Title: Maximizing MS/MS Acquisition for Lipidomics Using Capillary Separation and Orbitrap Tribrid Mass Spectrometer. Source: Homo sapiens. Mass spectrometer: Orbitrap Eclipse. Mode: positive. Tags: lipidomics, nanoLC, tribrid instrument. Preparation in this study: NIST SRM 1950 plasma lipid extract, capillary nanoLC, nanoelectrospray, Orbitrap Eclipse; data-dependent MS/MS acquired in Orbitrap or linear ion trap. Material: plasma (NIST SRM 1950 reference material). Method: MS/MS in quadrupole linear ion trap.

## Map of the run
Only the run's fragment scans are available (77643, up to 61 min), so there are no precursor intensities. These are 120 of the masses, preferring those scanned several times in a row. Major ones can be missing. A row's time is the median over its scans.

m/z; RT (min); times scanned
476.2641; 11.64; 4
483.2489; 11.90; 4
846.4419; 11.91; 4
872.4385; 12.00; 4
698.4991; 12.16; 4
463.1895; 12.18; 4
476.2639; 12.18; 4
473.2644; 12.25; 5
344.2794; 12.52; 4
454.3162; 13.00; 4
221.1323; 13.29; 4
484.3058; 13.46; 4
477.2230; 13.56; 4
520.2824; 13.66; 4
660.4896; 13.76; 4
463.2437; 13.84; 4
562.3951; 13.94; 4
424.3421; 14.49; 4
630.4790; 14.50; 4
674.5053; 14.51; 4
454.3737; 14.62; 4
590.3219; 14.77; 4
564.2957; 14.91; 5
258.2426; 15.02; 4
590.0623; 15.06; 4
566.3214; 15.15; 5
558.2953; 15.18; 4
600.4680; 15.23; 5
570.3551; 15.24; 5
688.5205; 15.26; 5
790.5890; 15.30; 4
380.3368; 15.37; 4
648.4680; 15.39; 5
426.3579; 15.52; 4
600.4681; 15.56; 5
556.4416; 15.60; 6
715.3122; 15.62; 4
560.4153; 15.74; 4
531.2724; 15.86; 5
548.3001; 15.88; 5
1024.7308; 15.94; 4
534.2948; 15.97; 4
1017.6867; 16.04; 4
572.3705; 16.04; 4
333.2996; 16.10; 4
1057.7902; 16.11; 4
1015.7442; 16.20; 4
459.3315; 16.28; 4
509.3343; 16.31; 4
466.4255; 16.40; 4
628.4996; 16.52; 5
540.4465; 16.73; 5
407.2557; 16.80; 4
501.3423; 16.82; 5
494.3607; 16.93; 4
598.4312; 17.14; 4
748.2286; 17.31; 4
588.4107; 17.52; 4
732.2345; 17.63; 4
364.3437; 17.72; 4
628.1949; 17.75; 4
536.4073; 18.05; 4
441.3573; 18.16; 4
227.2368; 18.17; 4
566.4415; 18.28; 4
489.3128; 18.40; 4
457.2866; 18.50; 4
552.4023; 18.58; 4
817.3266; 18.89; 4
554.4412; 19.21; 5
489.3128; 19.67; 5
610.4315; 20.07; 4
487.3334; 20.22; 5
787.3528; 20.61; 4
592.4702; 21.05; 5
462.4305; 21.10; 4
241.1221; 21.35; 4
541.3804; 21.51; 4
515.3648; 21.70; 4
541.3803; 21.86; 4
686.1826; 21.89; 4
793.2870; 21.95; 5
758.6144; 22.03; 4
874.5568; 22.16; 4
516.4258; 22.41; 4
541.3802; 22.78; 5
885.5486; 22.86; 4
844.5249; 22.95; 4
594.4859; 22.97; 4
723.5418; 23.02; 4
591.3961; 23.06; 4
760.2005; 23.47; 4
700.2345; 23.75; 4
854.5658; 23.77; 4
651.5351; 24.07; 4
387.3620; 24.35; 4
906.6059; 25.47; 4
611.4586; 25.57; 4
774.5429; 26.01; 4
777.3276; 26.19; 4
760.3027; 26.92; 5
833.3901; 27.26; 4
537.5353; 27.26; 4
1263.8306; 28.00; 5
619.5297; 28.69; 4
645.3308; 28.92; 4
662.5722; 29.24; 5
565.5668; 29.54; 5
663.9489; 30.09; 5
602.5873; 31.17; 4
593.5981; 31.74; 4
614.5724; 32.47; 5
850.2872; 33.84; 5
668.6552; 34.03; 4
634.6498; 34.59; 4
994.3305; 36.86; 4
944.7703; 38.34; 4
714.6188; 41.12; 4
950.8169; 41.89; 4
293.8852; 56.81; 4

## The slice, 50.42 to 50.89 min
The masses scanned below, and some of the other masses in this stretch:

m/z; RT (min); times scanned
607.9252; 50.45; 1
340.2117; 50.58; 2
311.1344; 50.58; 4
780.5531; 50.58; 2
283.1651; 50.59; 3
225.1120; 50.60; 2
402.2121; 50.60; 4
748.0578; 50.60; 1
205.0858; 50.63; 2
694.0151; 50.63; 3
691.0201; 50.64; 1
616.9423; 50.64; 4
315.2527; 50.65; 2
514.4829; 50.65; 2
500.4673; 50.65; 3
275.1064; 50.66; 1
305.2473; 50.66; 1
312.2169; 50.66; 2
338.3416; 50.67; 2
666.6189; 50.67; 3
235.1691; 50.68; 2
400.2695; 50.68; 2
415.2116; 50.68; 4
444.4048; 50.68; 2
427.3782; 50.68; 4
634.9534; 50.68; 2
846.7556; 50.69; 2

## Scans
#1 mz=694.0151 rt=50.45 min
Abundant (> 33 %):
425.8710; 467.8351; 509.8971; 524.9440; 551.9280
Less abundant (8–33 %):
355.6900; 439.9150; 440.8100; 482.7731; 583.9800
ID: Likely inorganic or metal-containing ion. Estimated probability 0.65.

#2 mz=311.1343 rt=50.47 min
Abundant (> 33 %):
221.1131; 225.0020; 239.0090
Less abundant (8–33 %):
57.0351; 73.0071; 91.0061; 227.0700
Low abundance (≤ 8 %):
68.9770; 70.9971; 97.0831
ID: Likely siloxane background ion. This scan alone may not settle the call. Estimated probability 0.93.

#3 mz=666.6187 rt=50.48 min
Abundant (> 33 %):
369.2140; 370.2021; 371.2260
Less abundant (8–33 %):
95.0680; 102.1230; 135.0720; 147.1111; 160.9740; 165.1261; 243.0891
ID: Ion formula probably C45H80NO2+. Much of the strong signal is not assigned to this ion.

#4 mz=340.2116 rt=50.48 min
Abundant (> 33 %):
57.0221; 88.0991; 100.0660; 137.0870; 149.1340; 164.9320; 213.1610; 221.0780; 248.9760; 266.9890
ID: Ion formula probably C18H30NO5+.

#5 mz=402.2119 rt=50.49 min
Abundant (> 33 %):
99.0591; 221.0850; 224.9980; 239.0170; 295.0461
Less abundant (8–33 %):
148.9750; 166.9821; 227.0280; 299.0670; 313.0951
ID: Likely siloxane background ion. This scan alone may not settle the call. Estimated probability 0.93.

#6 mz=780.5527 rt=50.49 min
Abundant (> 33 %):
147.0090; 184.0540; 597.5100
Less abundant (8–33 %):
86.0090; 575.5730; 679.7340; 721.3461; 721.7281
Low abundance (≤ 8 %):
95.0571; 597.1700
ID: Ion formula probably C44H79NO8P+.

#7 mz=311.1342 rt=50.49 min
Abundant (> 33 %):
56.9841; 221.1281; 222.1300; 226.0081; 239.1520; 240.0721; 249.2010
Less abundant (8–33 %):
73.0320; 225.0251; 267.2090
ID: Likely siloxane background ion. This scan alone may not settle the call. Estimated probability 0.93.

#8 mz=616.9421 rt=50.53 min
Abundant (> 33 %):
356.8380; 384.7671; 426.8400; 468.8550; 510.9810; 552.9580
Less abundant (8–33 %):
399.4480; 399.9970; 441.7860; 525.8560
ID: Likely inorganic or metal-containing ion. Estimated probability 0.65.

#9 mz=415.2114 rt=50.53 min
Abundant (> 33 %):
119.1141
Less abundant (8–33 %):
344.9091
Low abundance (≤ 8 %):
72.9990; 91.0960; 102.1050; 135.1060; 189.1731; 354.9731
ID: Ion formula probably C24H31O6+. This scan alone may not settle the call. Much of the strong signal is not assigned to this ion.

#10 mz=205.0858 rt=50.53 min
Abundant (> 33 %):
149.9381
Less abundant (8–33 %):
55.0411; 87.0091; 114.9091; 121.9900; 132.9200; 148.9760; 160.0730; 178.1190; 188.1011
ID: Ion formula probably C12H13O3+. Much of the strong signal is not assigned to this ion.

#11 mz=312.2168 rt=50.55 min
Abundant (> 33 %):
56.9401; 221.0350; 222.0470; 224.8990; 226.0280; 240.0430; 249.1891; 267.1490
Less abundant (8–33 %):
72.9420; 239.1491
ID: Ion formula probably C17H30NO4+. Much of the strong signal is not assigned to this ion.

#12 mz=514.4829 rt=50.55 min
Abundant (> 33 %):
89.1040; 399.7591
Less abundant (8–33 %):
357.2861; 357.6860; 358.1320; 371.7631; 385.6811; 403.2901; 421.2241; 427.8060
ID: Ion formula probably C31H64NO4+. This scan alone may not settle the call. Much of the strong signal is not assigned to this ion.

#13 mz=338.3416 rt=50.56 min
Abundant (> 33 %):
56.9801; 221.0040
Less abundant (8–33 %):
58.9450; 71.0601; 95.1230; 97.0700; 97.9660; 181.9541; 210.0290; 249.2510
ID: No annotation.

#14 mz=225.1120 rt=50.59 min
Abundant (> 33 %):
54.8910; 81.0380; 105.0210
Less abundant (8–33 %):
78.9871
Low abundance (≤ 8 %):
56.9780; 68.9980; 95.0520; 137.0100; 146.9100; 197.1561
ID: Ion formula C12H17O4+; adduct and structure open. This scan alone may not settle the call. Much of the strong signal is not assigned to this ion.

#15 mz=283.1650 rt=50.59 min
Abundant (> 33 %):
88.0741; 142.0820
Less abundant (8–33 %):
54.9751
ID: Ion formula probably C14H23N2O4+. This scan alone may not settle the call. Much of the strong signal is not assigned to this ion.

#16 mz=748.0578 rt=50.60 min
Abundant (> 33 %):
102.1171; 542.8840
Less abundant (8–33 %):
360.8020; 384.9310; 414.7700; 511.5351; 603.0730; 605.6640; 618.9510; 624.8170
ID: Unknown.

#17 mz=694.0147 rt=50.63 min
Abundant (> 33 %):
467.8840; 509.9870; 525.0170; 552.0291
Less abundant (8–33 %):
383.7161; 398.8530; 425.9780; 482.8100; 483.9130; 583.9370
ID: Likely inorganic or metal-containing ion. Estimated probability 0.65.

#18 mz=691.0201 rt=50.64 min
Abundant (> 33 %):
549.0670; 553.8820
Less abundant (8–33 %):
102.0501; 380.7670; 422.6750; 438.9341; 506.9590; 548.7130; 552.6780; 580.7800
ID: Likely inorganic or metal-containing ion. Estimated probability 0.65.

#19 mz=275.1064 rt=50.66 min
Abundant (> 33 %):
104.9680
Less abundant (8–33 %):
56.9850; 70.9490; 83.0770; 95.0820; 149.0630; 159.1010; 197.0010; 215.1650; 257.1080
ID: Not annotated.

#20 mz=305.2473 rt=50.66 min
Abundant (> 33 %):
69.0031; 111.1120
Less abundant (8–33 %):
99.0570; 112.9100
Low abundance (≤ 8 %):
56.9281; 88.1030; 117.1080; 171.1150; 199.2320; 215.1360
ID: Ion formula probably C20H33O2+. Much of the strong signal is not assigned to this ion.

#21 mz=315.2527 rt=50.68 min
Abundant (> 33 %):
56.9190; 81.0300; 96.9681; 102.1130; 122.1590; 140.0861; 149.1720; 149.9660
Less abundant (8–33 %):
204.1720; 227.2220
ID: Ion formula probably C18H35O4+. Much of the strong signal is not assigned to this ion.

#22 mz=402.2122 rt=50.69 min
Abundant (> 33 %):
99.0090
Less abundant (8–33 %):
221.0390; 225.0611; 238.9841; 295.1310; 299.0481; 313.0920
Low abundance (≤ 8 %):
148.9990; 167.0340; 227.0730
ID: Likely siloxane background ion. This scan alone may not settle the call. Estimated probability 0.93.

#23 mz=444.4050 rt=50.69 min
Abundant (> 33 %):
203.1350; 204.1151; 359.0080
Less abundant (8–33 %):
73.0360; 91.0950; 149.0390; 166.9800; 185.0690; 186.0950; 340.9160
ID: Ion formula probably C26H54NO4+. Much of the strong signal is not assigned to this ion.

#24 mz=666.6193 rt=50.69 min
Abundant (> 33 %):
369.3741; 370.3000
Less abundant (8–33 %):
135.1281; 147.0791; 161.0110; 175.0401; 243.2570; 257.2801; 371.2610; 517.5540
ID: Ion formula C45H80NO2+; adduct and structure open. This scan alone may not settle the call.

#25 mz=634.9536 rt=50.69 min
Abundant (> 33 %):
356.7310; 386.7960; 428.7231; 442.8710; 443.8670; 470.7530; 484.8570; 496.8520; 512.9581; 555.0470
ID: Likely inorganic or metal-containing ion. Estimated probability 0.65.

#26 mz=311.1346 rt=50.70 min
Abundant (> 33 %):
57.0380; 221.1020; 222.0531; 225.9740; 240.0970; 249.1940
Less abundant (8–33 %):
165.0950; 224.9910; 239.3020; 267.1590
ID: Likely siloxane background ion. This scan alone may not settle the call. Estimated probability 0.93.

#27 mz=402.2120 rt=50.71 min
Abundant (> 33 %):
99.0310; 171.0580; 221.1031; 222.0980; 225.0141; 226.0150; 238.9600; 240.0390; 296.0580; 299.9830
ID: Likely siloxane background ion. This scan alone may not settle the call. Estimated probability 0.93.

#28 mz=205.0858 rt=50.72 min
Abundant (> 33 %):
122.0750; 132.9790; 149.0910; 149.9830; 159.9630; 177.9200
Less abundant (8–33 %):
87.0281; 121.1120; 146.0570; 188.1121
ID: Ion formula probably C12H13O3+. Much of the strong signal is not assigned to this ion.

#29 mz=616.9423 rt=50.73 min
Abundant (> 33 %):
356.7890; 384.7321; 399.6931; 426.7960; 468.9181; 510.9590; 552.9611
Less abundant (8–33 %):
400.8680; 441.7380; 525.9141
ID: Likely inorganic or metal-containing ion. Estimated probability 0.65.

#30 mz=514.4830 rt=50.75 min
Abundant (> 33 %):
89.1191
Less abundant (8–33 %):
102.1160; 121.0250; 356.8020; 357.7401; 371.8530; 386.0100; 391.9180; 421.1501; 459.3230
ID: Ion formula probably C31H64NO4+. This scan alone may not settle the call. Much of the strong signal is not assigned to this ion.

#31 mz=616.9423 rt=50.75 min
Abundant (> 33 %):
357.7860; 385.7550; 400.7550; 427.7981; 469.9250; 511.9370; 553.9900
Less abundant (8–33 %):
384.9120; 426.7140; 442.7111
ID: Likely inorganic or metal-containing ion. Estimated probability 0.65.

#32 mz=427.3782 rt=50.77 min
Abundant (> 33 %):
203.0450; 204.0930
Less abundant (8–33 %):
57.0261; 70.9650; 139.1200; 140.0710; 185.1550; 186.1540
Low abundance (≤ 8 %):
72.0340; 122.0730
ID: Ion formula C26H51O4+; adduct and structure open. This scan alone may not settle the call. Much of the strong signal is not assigned to this ion.

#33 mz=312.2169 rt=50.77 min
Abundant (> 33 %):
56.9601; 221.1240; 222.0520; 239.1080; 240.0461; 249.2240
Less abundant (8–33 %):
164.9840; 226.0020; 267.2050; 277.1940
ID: Ion formula probably C17H30NO4+. Much of the strong signal is not assigned to this ion.

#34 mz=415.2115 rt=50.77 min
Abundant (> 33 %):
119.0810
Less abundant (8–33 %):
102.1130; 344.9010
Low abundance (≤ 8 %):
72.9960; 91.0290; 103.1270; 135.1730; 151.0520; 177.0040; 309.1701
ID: Ion formula probably C24H31O6+. This scan alone may not settle the call. Much of the strong signal is not assigned to this ion.

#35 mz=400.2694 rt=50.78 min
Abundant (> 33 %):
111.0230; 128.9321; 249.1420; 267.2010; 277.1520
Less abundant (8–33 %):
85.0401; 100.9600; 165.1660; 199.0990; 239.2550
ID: Ion formula probably C21H38NO6+. Much of the strong signal is not assigned to this ion.

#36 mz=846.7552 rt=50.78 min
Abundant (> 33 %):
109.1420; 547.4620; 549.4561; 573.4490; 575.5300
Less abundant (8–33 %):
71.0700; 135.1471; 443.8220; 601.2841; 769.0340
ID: Ion formula probably C53H100NO6+.

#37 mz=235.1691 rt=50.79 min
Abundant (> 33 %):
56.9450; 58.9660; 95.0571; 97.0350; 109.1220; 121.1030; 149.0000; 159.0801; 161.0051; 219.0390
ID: Ion formula probably C15H23O2+. Much of the strong signal is not assigned to this ion.

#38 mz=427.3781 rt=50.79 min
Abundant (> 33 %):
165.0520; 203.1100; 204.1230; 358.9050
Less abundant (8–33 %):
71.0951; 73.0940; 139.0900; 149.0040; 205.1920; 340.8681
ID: Ion formula C26H51O4+; adduct and structure open. This scan alone may not settle the call. Much of the strong signal is not assigned to this ion.

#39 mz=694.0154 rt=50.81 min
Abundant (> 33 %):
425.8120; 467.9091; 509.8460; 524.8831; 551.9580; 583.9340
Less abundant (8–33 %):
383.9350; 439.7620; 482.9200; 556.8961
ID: Likely inorganic or metal-containing ion. Estimated probability 0.65.

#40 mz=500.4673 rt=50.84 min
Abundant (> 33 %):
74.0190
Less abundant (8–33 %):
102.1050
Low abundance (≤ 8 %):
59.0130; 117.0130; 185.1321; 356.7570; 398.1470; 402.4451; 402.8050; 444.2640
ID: Ion formula probably C30H62NO4+. Much of the strong signal is not assigned to this ion.

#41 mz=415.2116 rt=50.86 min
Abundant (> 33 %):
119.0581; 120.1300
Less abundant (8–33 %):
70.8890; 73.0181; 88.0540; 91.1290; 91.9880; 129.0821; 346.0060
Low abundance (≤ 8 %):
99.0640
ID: Ion formula probably C24H31O6+. This scan alone may not settle the call. Much of the strong signal is not assigned to this ion.

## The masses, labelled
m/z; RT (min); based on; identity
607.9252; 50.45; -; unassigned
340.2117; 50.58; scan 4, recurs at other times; tentatively C18H30NO5+ (perhaps background, or a peak's tail)
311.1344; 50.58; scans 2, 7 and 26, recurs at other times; probably a siloxane background ion (perhaps background, or a peak's tail)
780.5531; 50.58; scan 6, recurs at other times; tentatively C44H79NO8P+ (perhaps background, or a peak's tail)
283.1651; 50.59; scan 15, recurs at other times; tentatively C14H23N2O4+ (the spectrum may be mixed) (perhaps background, or a peak's tail)
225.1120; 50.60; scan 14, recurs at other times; probably C12H17O4+ (the spectrum may be mixed) (perhaps background, or a peak's tail)
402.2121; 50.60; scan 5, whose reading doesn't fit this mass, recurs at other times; unassigned (perhaps background, or a peak's tail)
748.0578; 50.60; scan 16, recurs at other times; unassigned (perhaps background, or a peak's tail)
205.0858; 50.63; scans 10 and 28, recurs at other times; tentatively C12H13O3+ (the spectrum may be mixed) (perhaps background, or a peak's tail)
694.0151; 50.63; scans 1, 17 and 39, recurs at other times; probably an inorganic or metal-containing ion (perhaps background, or a peak's tail)
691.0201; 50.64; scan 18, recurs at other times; probably an inorganic or metal-containing ion (perhaps background, or a peak's tail)
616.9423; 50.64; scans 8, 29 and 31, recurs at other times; probably an inorganic or metal-containing ion (perhaps background, or a peak's tail)
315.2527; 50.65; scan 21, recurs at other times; tentatively C18H35O4+ (the spectrum may be mixed) (perhaps background, or a peak's tail)
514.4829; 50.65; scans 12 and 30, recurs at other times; tentatively C31H64NO4+ (the spectrum may be mixed) (perhaps background, or a peak's tail)
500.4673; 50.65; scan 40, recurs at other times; tentatively C30H62NO4+ (the spectrum may be mixed) (perhaps background, or a peak's tail)
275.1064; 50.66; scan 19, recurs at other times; unassigned (perhaps background, or a peak's tail)
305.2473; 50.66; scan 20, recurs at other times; tentatively C20H33O2+ (the spectrum may be mixed) (perhaps background, or a peak's tail)
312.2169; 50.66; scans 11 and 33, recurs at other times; tentatively C17H30NO4+ (the spectrum may be mixed) (perhaps background, or a peak's tail)
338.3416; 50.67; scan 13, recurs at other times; unassigned (perhaps background, or a peak's tail)
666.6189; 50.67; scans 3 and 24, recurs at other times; tentatively C45H80NO2+ (the spectrum may be mixed) (perhaps background, or a peak's tail)
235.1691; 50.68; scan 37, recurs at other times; tentatively C15H23O2+ (the spectrum may be mixed) (perhaps background, or a peak's tail)
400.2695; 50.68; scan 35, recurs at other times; tentatively C21H38NO6+ (the spectrum may be mixed) (perhaps background, or a peak's tail)
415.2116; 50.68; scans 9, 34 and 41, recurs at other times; tentatively C24H31O6+ (the spectrum may be mixed) (perhaps background, or a peak's tail)
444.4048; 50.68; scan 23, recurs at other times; tentatively C26H54NO4+ (the spectrum may be mixed) (perhaps background, or a peak's tail)
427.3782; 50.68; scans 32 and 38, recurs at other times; probably C26H51O4+ (the spectrum may be mixed) (perhaps background, or a peak's tail)
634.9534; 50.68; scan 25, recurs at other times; probably an inorganic or metal-containing ion (perhaps background, or a peak's tail)
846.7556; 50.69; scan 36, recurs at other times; tentatively C53H100NO6+ (perhaps background, or a peak's tail)